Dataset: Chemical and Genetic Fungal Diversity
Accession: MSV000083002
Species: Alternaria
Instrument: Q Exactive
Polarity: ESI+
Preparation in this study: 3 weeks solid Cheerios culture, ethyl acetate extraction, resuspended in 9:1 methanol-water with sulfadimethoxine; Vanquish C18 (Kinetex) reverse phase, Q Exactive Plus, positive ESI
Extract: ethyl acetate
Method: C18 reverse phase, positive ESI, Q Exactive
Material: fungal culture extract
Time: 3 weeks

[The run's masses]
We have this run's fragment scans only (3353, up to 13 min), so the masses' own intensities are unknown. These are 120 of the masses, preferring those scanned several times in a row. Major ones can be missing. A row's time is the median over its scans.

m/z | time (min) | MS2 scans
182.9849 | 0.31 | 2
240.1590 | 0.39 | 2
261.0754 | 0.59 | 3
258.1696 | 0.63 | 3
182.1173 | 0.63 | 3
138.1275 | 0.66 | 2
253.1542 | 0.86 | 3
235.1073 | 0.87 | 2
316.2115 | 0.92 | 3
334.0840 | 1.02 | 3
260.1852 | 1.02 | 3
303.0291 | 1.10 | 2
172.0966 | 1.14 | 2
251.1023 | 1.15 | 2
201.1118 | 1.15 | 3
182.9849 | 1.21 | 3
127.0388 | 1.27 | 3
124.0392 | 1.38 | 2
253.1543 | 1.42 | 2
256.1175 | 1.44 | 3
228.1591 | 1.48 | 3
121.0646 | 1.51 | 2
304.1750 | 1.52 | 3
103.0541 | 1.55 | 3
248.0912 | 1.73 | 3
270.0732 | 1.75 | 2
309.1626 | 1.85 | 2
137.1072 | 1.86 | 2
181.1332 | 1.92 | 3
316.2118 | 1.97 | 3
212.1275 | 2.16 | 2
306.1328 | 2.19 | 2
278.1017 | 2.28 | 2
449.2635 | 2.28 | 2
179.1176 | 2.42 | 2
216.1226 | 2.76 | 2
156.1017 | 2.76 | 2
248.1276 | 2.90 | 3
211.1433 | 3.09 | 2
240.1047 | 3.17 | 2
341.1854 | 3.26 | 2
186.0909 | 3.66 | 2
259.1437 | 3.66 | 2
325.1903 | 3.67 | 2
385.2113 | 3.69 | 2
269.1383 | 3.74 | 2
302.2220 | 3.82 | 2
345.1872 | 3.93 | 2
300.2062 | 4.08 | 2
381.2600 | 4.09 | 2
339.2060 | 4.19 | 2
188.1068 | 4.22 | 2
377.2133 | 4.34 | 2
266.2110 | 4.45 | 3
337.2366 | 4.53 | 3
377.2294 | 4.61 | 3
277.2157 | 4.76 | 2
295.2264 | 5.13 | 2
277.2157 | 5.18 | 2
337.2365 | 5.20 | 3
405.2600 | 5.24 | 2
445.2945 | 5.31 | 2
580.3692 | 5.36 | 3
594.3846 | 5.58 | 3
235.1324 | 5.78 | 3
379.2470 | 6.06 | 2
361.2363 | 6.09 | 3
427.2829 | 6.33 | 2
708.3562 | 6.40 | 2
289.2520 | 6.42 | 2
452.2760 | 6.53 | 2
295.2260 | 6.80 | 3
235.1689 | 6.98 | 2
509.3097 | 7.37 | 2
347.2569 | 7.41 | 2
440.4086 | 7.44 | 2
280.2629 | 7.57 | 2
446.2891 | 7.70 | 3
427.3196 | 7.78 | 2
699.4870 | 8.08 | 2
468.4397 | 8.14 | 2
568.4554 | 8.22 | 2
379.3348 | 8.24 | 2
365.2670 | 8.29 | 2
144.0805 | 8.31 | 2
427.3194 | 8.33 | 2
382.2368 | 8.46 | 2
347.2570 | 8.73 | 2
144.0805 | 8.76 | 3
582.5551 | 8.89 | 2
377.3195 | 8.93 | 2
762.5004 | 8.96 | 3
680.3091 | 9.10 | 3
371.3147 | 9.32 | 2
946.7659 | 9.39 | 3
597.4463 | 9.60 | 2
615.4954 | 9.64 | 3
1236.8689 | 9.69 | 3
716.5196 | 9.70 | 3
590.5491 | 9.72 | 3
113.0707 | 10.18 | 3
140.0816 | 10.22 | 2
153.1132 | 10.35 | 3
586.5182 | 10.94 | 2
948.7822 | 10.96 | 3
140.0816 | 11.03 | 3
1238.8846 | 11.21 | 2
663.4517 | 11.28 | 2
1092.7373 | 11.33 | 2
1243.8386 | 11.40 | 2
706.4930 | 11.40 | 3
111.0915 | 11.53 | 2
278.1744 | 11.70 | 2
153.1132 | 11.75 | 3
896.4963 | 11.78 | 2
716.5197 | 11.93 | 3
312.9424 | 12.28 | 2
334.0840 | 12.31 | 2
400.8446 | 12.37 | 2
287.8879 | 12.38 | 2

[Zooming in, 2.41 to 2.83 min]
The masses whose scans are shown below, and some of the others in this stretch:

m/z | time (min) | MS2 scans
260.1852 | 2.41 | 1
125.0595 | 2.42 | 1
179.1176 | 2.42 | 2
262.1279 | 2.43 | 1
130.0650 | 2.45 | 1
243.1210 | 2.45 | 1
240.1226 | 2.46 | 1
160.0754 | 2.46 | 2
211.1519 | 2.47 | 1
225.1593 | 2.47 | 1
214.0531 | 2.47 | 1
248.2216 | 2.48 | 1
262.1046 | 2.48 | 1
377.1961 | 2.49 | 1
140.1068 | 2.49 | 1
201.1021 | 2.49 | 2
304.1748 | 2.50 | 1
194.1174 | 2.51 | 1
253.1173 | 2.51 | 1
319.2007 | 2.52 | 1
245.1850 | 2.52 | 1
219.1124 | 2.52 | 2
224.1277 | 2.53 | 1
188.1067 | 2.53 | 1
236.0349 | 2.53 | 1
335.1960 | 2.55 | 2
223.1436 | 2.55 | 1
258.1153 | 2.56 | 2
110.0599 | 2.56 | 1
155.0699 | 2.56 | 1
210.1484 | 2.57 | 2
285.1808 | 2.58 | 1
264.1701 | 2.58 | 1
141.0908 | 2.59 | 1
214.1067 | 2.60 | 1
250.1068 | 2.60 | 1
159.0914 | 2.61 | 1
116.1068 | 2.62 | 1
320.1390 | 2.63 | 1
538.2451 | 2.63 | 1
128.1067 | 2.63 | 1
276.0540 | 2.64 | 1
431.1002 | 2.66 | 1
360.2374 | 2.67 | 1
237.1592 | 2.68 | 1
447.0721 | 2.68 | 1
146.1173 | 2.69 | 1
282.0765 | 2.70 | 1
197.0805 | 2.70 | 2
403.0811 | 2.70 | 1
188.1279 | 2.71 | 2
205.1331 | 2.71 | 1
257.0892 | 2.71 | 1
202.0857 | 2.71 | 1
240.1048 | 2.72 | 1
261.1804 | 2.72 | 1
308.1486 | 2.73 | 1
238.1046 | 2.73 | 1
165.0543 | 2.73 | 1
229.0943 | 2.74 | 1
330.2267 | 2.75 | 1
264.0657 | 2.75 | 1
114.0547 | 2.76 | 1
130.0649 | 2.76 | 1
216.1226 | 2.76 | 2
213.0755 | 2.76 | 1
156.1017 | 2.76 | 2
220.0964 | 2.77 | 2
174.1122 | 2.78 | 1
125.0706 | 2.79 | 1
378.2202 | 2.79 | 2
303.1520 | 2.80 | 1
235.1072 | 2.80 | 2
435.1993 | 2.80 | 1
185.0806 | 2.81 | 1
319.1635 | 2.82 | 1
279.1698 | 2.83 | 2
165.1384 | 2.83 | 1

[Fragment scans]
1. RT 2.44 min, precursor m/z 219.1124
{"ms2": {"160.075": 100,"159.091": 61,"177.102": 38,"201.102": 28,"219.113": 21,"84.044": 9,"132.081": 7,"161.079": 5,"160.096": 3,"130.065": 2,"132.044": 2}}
Ion C12H15N2O2+, likely [M+H]+ of C12H14N2O2; structure open. (p = 1.00). Class: Indoles and derivatives.
Peaks:
- 84.044 C4H6NO+
- 132.081 C9H10N+
- 159.091 C10H11N2+
- 160.075 C10H10NO+
- 177.102 C10H13N2O+
- 201.102 C12H13N2O+
- 219.113 C12H15N2O2+ precursor
Ranked candidates for C12H14N2O2 [M+H]+:
- N-Acetylserotonin, CC(=O)NCCc1c[nH]c2ccc(O)cc12 0.11
- 3a-acetoxyl-1,2,3,3a,8,8a-hexahydropyrrolo-[2,3-b]indol, CC(=O)OC12CCNC1Nc1ccccc12 0.03
- other 0.86

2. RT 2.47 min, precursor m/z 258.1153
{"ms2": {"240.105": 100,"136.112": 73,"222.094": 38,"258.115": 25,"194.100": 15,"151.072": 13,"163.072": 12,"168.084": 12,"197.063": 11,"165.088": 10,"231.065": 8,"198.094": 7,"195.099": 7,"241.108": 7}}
Ion formula probably C12H20NO3S+. (p = 0.76).
Peaks:
- 136.112 C9H14N+
- 168.084 C9H14NS+
- 194.100 C11H16NS+
- 197.063 C10H13O2S+
- 198.094 C10H16NOS+
- 222.094 C12H16NOS+
- 240.105 C12H18NO2S+
- 258.115 C12H20NO3S+ precursor

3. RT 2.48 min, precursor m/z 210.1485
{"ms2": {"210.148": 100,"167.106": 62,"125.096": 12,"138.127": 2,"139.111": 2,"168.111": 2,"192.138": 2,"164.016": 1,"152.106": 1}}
Composition C12H20NO2+; not identified further. (p = 0.99).
Peaks:
- 125.096 C8H13O+
- 167.106 C10H15O2+
- 210.148 C12H20NO2+ precursor

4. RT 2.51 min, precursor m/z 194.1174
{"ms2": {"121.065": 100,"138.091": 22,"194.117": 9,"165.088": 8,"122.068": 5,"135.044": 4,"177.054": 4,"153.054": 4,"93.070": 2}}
Ion C11H16NO2+, likely [M+H]+ of C11H15NO2; structure open. (p = 0.95). Class: Phenols.
Peaks:
- 121.065 C8H9O+
- 135.044 C8H7O2+
- 138.091 C8H12NO+
- 194.117 C11H16NO2+ precursor
Ranked candidates for C11H15NO2 [M+H]+:
- N-[2-(4-hydroxyphenyl)ethyl]propanamide, CCC(=O)NCCc1ccc(O)cc1 0.47
- other 0.53

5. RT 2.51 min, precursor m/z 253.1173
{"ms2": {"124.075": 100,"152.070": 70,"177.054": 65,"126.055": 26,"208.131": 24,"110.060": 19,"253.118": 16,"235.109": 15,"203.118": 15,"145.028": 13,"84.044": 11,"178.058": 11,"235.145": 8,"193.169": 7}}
Ion C12H17N2O4+, likely [M+H]+ of C12H16N2O4; structure open. (p = 0.80).
Peaks:
- 84.044 C4H6NO+
- 110.060 C6H8NO+
- 124.075 C7H10NO+
- 126.055 C6H8NO2+
- 145.028 C9H5O2+
- 152.070 C8H10NO2+
- 177.054 C10H9O3+
- 253.118 C12H17N2O4+ precursor

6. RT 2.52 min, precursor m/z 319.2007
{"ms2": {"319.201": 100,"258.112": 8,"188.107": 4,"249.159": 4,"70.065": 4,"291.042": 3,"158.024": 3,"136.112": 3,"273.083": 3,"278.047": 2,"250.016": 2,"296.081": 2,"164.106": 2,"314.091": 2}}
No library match. Ranked ion formulas (unconfirmed): C18H27N2O3+, score 0.53. The first would be C18H26N2O3 as [M+H]+. If C18H27N2O3+: fragments: 249.159 C14H21N2O2+, 188.107 C12H14NO+, 164.106 C10H14NO+, 136.112 C9H14N+, 70.065 C4H8N+.

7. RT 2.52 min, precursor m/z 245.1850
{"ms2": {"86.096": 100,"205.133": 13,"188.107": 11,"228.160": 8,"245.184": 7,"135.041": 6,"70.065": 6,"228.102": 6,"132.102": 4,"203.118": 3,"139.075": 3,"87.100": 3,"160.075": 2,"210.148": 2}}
Ion C12H25N2O3+, likely [M+H]+ of C12H24N2O3; structure open. (p = 0.96). Class: Carboxylic acids and derivatives.
Peaks:
- 70.065 C4H8N+
- 86.096 C5H12N+
- 132.102 C6H14NO2+
- 228.160 C12H22NO3+
- 245.184 C12H25N2O3+ precursor
Ranked candidates for C12H24N2O3 [M+H]+:
- Leucylleucine, CC(C)CC(N)C(=O)NC(CC(C)C)C(=O)O 0.26
- H-Leu-Ile-OH, CCC(C)C(NC(=O)C(N)CC(C)C)C(=O)O 0.10
- H-Ile-Leu-OH, CCC(C)C(N)C(=O)NC(CC(C)C)C(=O)O 0.05
- other 0.59

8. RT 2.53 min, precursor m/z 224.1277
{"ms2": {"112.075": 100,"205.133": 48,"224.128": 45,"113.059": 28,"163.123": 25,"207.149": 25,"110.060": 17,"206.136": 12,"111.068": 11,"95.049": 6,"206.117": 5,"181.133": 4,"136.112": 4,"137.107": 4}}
Composition C12H18NO3+; not identified further. (p = 1.00).
Peaks:
- 95.049 C6H7O+
- 110.060 C6H8NO+
- 112.075 C6H10NO+
- 113.059 C6H9O2+
- 206.117 C12H16NO2+
- 224.128 C12H18NO3+ precursor

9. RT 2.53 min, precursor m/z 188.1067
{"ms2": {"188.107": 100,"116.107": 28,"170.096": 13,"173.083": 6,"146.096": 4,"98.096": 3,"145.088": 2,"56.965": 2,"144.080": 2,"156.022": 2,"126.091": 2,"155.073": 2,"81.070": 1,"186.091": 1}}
Composition C12H14NO+; not identified further.

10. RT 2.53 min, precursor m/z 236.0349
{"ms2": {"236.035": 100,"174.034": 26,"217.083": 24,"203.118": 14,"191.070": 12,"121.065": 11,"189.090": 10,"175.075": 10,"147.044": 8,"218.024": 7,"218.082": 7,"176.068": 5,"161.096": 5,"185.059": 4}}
Ion formula probably C9H11NNaO3S+. This ion alone may not settle the call.

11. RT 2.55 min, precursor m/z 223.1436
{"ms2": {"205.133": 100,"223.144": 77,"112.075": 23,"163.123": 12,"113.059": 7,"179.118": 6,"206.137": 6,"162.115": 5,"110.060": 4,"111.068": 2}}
Composition C12H19N2O2+; not identified further. (p = 0.94).
Peaks:
- 110.060 C6H8NO+
- 112.075 C6H10NO+
- 113.059 C6H9O2+
- 163.123 C10H15N2+
- 179.118 C10H15N2O+
- 205.133 C12H17N2O+
- 223.144 C12H19N2O2+ precursor

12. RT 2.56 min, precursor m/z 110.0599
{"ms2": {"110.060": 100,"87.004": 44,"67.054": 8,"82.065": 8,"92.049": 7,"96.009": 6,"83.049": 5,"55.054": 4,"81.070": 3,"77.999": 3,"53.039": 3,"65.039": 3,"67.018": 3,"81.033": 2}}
Ion C6H8NO+, likely [M+H]+ of C6H7NO; structure open.

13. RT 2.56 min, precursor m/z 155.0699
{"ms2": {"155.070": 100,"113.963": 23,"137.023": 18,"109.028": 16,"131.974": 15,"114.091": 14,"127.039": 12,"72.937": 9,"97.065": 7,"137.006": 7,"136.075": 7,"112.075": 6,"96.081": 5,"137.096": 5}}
Ion formula probably C8H11O3+.

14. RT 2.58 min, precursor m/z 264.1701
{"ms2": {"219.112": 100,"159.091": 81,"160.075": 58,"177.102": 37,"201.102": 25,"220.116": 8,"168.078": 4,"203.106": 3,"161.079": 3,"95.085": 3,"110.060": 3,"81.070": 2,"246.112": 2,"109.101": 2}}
Ion formula probably C14H22N3O2+. (p = 0.58).
Peaks:
- 159.091 C10H11N2+
- 160.075 C10H10NO+
- 177.102 C10H13N2O+
- 201.102 C12H13N2O+
- 219.112 C12H15N2O2+

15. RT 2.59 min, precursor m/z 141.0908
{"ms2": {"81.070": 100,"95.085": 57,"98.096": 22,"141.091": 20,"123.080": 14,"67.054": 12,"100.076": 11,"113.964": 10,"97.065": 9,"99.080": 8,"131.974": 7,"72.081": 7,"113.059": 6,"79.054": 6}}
Composition C8H13O2+; not identified further. (p = 1.00).
Peaks:
- 67.054 C5H7+
- 79.054 C6H7+
- 81.070 C6H9+
- 95.085 C7H11+
- 97.065 C6H9O+
- 99.080 C6H11O+
- 113.059 C6H9O2+
- 123.080 C8H11O+
- 141.091 C8H13O2+ precursor

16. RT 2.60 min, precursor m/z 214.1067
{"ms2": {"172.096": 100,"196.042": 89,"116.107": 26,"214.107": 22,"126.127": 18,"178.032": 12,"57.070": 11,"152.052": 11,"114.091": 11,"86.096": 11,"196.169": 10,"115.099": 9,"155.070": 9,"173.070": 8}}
Composition C10H16NO4+; not identified further. (p = 0.94).
Peaks:
- 57.070 C4H9+
- 86.096 C5H12N+
- 114.091 C6H12NO+
- 116.107 C6H14NO+
- 126.127 C8H16N+
- 155.070 C8H11O3+
- 172.096 C8H14NO3+
- 214.107 C10H16NO4+ precursor

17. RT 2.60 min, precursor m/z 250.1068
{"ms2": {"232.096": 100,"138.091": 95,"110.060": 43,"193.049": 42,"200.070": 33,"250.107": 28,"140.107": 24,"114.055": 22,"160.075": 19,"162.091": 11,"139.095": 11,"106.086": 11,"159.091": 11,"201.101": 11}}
Composition C13H16NO4+; not identified further. (p = 0.97).
Peaks:
- 110.060 C6H8NO+
- 114.055 C5H8NO2+
- 138.091 C8H12NO+
- 160.075 C10H10NO+
- 162.091 C10H12NO+
- 193.049 C10H9O4+
- 200.070 C12H10NO2+
- 232.096 C13H14NO3+
- 250.107 C13H16NO4+ precursor

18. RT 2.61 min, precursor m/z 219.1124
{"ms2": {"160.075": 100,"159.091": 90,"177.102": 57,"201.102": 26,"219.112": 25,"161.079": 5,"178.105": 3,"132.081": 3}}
Composition C12H15N2O2+; not identified further. (p = 1.00).
Peaks:
- 159.091 C10H11N2+
- 160.075 C10H10NO+
- 177.102 C10H13N2O+
- 201.102 C12H13N2O+
- 219.112 C12H15N2O2+ precursor

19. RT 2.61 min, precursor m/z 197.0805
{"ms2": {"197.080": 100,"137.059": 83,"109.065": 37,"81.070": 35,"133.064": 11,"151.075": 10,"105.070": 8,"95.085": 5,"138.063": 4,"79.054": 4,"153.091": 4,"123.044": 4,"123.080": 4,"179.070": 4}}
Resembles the [M+H]+ spectrum of Terrein (CCCC1CC(=O)C(=O)C1=O, m/z 155.0703); the precursor differs by +C2H2O. (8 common, 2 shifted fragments) Ion C10H13O4+, neutral C10H12O4. Likely change: an acetyl group added. The link is tentative.
Peaks:
- 79.054 C6H7+
- 81.070 C6H9+
- 109.065 C7H9O+
- 123.080 C8H11O+
- 133.064 C9H9O+
- 137.059 C8H9O2+
- 151.075 C9H11O2+
- 179.070 C10H11O3+
- 197.080 C10H13O4+ precursor

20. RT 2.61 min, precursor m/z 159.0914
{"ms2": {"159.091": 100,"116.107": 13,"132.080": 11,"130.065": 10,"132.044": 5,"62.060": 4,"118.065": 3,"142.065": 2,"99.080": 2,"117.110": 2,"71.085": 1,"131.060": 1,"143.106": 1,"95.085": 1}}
Ion C10H11N2+, likely [M+H]+ of C10H10N2; structure open.

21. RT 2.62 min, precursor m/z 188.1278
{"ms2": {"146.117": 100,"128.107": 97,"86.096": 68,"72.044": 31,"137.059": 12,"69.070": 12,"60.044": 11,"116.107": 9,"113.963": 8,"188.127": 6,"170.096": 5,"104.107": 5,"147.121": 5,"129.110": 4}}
Ion C9H18NO3+, likely [M+H]+ of C9H17NO3; structure open. (p = 0.96). Class: Carboxylic acids and derivatives.
Peaks:
- 60.044 C2H6NO+
- 69.070 C5H9+
- 72.044 C3H6NO+
- 86.096 C5H12N+
- 104.107 C5H14NO+
- 116.107 C6H14NO+
- 128.107 C7H14NO+
- 146.117 C7H16NO2+
- 188.127 C9H18NO3+ precursor
Ranked candidates for C9H17NO3 [M+H]+:
- 5-acetamidopentyl acetate, CC(=O)NCCCCCOC(C)=O 0.28
- other 0.72

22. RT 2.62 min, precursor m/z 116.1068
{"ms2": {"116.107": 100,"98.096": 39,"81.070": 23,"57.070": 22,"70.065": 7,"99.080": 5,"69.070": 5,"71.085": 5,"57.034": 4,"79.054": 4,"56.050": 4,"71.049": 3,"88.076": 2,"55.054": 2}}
Composition C6H14NO+; not identified further. (p = 1.00).
Peaks:
- 55.054 C4H7+
- 56.050 C3H6N+
- 57.034 C3H5O+
- 57.070 C4H9+
- 69.070 C5H9+
- 70.065 C4H8N+
- 71.049 C4H7O+
- 71.085 C5H11+
- 81.070 C6H9+
- 88.076 C4H10NO+
- 98.096 C6H12N+
- 99.080 C6H11O+
- 116.107 C6H14NO+ precursor

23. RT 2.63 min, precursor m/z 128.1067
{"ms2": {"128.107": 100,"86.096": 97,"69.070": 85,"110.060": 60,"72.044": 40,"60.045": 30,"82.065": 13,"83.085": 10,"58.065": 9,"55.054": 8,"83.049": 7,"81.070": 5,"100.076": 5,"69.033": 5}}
Composition C7H14NO+; not identified further. May be an in-source fragment. (p = 1.00).
Peaks:
- 55.054 C4H7+
- 58.065 C3H8N+
- 60.045 C2H6NO+
- 69.033 C4H5O+
- 69.070 C5H9+
- 72.044 C3H6NO+
- 81.070 C6H9+
- 82.065 C5H8N+
- 83.049 C5H7O+
- 83.085 C6H11+
- 86.096 C5H12N+
- 100.076 C5H10NO+
- 128.107 C7H14NO+ precursor

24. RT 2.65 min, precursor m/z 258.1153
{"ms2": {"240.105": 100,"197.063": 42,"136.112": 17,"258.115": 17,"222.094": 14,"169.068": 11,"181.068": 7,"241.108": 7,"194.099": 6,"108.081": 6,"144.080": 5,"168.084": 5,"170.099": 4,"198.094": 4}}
Ion formula probably C12H20NO3S+. (p = 0.76).
Peaks:
- 108.081 C7H10N+
- 136.112 C9H14N+
- 144.080 C10H10N+
- 168.084 C9H14NS+
- 169.068 C9H13OS+
- 170.099 C9H16NS+
- 181.068 C10H13OS+
- 194.099 C11H16NS+
- 197.063 C10H13O2S+
- 222.094 C12H16NOS+
- 240.105 C12H18NO2S+
- 258.115 C12H20NO3S+ precursor

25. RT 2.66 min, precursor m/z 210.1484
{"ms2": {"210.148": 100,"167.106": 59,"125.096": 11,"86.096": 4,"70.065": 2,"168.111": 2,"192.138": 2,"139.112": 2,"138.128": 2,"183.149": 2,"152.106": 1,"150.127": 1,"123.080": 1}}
Composition C12H20NO2+; not identified further. (p = 0.99).
Peaks:
- 70.065 C4H8N+
- 86.096 C5H12N+
- 125.096 C8H13O+
- 167.106 C10H15O2+
- 210.148 C12H20NO2+ precursor

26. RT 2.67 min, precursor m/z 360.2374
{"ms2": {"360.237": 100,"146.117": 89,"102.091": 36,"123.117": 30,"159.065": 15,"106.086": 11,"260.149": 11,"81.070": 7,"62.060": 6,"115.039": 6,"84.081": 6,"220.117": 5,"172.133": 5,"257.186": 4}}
Ion C18H34NO6+, likely [M+H]+ of C18H33NO6; structure open. (p = 0.98).
Peaks:
- 62.060 C2H8NO+
- 81.070 C6H9+
- 84.081 C5H10N+
- 102.091 C5H12NO+
- 106.086 C4H12NO2+
- 115.039 C5H7O3+
- 123.117 C9H15+
- 146.117 C7H16NO2+
- 159.065 C7H11O4+
- 172.133 C9H18NO2+
- 220.117 C9H18NO5+
- 260.149 C12H22NO5+
- 360.237 C18H34NO6+ precursor
Ranked candidates for C18H33NO6 [M+H]+:
- COC(=O)CCC(=O)OC1CC(C)(C)N(OCC(C)(C)O)C(C)(C)C1 0.04
- CC(C)(O)CON1C(C)(C)CC(OC(=O)CCCC(=O)O)CC1(C)C 0.03
- CC1(C)CC(O)CC(C)(C)N1CCOCCOC(=O)CCCC(=O)O (in silico) 0.03
- other 0.90

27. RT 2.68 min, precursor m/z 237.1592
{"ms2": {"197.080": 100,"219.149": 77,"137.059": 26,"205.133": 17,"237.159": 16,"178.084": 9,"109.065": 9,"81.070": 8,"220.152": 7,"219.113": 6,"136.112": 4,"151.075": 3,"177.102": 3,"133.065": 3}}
Ion formula probably C13H21N2O2+. (p = 0.51).
Peaks:
- 81.070 C6H9+
- 109.065 C7H9O+
- 136.112 C9H14N+
- 137.059 C8H9O2+
- 205.133 C12H17N2O+
- 219.149 C13H19N2O+
- 237.159 C13H21N2O2+ precursor

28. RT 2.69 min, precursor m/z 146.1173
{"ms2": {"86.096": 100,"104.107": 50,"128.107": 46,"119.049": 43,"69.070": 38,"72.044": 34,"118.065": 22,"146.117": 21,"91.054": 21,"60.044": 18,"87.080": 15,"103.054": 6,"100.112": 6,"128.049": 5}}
Composition C7H16NO2+; not identified further. (p = 0.99).
Peaks:
- 60.044 C2H6NO+
- 69.070 C5H9+
- 72.044 C3H6NO+
- 86.096 C5H12N+
- 87.080 C5H11O+
- 100.112 C6H14N+
- 104.107 C5H14NO+
- 128.107 C7H14NO+
- 146.117 C7H16NO2+ precursor

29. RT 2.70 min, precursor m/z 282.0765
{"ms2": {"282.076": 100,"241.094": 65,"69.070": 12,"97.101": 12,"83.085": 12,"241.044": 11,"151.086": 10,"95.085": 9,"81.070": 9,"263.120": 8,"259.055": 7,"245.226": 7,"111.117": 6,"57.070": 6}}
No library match. No formula scored well. By mass alone: 151.086 C8H11N2O+, 81.070 C6H9+, 69.070 C5H9+, 57.070 C4H9+.

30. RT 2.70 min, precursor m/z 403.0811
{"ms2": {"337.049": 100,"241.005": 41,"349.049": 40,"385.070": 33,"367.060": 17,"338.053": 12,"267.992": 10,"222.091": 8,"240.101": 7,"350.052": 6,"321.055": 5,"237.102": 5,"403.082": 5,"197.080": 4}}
Reads as metal adduct ion. (p = 0.57)

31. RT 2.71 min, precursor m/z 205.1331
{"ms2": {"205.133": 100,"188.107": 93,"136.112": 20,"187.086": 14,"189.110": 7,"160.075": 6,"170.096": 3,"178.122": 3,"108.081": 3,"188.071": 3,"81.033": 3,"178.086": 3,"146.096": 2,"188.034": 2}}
Composition C12H17N2O+; not identified further. (p = 0.99).
Peaks:
- 136.112 C9H14N+
- 160.075 C10H10NO+
- 188.107 C12H14NO+
- 205.133 C12H17N2O+ precursor

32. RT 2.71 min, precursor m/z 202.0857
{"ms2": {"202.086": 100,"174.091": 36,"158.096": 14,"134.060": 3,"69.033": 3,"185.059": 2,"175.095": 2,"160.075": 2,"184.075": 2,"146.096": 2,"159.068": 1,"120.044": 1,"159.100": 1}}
Composition C12H12NO2+; not identified further. (p = 1.00).
Peaks:
- 69.033 C4H5O+
- 134.060 C8H8NO+
- 146.096 C10H12N+
- 158.096 C11H12N+
- 160.075 C10H10NO+
- 174.091 C11H12NO+
- 184.075 C12H10NO+
- 185.059 C12H9O2+
- 202.086 C12H12NO2+ precursor

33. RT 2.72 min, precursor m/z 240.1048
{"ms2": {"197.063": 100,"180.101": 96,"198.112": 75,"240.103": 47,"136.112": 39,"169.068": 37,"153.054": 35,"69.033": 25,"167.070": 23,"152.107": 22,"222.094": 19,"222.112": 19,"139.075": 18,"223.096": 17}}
Ion formula probably C12H18NO2S+. (p = 0.61).
Peaks:
- 69.033 C4H5O+
- 136.112 C9H14N+
- 139.075 C8H11O2+
- 152.107 C9H14NO+
- 169.068 C9H13OS+
- 180.101 C10H14NO2+
- 197.063 C10H13O2S+
- 222.094 C12H16NOS+
- 240.103 C12H18NO2S+ precursor

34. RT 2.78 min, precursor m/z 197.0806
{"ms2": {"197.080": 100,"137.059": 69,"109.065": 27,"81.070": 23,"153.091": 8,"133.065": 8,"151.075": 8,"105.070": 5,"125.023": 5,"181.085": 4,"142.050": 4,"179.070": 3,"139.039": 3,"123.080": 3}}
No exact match. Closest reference: Terrein, CCCC1CC(=O)C(=O)C1=O ([M+H]+ 155.0703), shifted by +42.0106 (+C2H2O). 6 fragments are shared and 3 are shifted. So [M+H]+ of C10H12O4. The formula is firmer than the structure.
Peaks:
- 81.070 C6H9+
- 109.065 C7H9O+
- 123.080 C8H11O+
- 133.065 C9H9O+
- 137.059 C8H9O2+
- 151.075 C9H11O2+
- 179.070 C10H11O3+
- 197.080 C10H13O4+ precursor

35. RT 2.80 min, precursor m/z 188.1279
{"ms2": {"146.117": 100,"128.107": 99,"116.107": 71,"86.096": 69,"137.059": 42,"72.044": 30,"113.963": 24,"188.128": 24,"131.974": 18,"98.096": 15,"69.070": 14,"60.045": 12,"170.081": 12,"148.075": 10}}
Ion C9H18NO3+, likely [M+H]+ of C9H17NO3; structure open. (p = 0.92). Class: Carboxylic acids and derivatives.
Peaks:
- 60.045 C2H6NO+
- 69.070 C5H9+
- 72.044 C3H6NO+
- 86.096 C5H12N+
- 98.096 C6H12N+
- 116.107 C6H14NO+
- 128.107 C7H14NO+
- 146.117 C7H16NO2+
- 188.128 C9H18NO3+ precursor
Ranked candidates for C9H17NO3 [M+H]+:
- 5-acetamidopentyl acetate, CC(=O)NCCCCCOC(C)=O 0.27
- other 0.73

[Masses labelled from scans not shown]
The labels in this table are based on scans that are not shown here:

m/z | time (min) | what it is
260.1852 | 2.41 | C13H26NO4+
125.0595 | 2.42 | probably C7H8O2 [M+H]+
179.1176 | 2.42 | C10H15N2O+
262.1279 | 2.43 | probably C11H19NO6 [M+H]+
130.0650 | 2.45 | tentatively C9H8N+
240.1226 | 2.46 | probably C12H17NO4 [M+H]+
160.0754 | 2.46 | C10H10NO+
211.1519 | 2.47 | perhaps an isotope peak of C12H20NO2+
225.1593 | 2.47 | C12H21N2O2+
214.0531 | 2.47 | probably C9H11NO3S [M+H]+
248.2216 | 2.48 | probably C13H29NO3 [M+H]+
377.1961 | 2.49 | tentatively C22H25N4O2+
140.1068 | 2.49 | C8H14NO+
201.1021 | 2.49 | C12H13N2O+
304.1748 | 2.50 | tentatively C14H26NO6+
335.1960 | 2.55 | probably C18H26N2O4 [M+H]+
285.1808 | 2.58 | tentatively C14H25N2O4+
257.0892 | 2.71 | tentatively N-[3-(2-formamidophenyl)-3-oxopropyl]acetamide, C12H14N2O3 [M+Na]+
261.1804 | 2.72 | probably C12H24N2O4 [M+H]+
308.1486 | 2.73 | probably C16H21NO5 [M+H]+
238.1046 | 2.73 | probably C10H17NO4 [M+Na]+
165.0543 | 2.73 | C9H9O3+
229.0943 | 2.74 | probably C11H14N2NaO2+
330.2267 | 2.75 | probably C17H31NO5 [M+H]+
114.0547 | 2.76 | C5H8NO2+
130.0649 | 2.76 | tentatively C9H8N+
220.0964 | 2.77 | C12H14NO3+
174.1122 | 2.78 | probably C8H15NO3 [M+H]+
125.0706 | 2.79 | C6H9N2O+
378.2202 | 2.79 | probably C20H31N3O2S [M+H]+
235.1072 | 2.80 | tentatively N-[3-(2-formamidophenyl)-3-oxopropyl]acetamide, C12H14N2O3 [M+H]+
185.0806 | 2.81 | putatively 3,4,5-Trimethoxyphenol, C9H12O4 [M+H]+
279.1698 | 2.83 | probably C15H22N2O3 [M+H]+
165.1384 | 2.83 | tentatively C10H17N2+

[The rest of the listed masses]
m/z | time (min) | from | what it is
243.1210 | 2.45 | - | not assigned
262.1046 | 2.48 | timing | probably [M+Na]+ of the molecule that gives 240.1226 (C12H17NO4)
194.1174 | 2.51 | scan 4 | probably C11H15NO2 [M+H]+
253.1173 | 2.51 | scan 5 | probably C12H16N2O4 [M+H]+
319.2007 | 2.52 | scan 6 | not assigned
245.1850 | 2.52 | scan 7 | probably C12H24N2O3 [M+H]+
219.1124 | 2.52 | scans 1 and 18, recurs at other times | probably C12H14N2O2 [M+H]+ (perhaps background, or a peak's tail)
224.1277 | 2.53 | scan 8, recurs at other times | C12H18NO3+ (perhaps background, or a peak's tail)
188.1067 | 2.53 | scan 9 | probably C12H14NO+
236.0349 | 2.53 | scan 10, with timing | probably [M+Na]+ of the molecule that gives 214.0531 (C9H11NO3S)
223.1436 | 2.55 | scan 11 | C12H19N2O2+
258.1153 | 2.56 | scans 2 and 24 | tentatively C12H20NO3S+
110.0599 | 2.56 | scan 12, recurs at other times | probably C6H7NO [M+H]+ (perhaps background, or a peak's tail)
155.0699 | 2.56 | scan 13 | tentatively C8H11O3+
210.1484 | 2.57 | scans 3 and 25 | C12H20NO2+
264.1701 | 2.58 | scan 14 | tentatively C14H22N3O2+
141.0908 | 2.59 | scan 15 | C8H13O2+
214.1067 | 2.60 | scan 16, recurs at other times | C10H16NO4+ (perhaps background, or a peak's tail)
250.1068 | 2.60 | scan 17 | C13H16NO4+
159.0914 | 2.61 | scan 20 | probably C10H10N2 [M+H]+
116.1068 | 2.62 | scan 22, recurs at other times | C6H14NO+ (perhaps background, or a peak's tail)
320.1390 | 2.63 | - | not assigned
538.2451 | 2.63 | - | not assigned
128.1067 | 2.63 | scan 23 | C7H14NO+
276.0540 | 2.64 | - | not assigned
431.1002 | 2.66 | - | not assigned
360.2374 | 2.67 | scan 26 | probably C18H33NO6 [M+H]+
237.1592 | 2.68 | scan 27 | tentatively C13H21N2O2+
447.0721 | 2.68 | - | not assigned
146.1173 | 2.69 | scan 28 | C7H16NO2+
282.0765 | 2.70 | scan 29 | not assigned
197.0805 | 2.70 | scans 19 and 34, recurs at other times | probably C10H12O4 [M+H]+ (perhaps background, or a peak's tail)
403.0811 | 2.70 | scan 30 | probably a metal adduct ion
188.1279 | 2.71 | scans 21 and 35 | probably C9H17NO3 [M+H]+
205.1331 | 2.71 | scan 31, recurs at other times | C12H17N2O+ (perhaps background, or a peak's tail)
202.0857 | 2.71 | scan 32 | C12H12NO2+
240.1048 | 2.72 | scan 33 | tentatively C12H18NO2S+
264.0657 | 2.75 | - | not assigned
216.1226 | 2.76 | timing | probably [M+H]+ of the molecule that gives 238.1046 (C10H17NO4)
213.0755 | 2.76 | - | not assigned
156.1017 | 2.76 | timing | probably [M+H-H2O]+ of the molecule that gives 174.1122 (C8H15NO3)
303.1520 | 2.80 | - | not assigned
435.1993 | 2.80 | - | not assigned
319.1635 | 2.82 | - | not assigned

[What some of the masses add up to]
- At 2.46 min, 2 masses probably come from one molecule, C12H17NO4: 240.1226 [M+H]+ and 262.1046 [M+Na]+.
- At 2.47 min, 2 masses probably come from one molecule, C9H11NO3S: 214.0531 [M+H]+ and 236.0349 [M+Na]+.
- At 2.73 min, 2 masses probably come from one molecule, C10H17NO4: 238.1046 [M+Na]+ and 216.1226 [M+H]+.
- At 2.78 min, 2 masses probably come from one molecule, C8H15NO3: 174.1122 [M+H]+ and 156.1017 [M+H-H2O]+.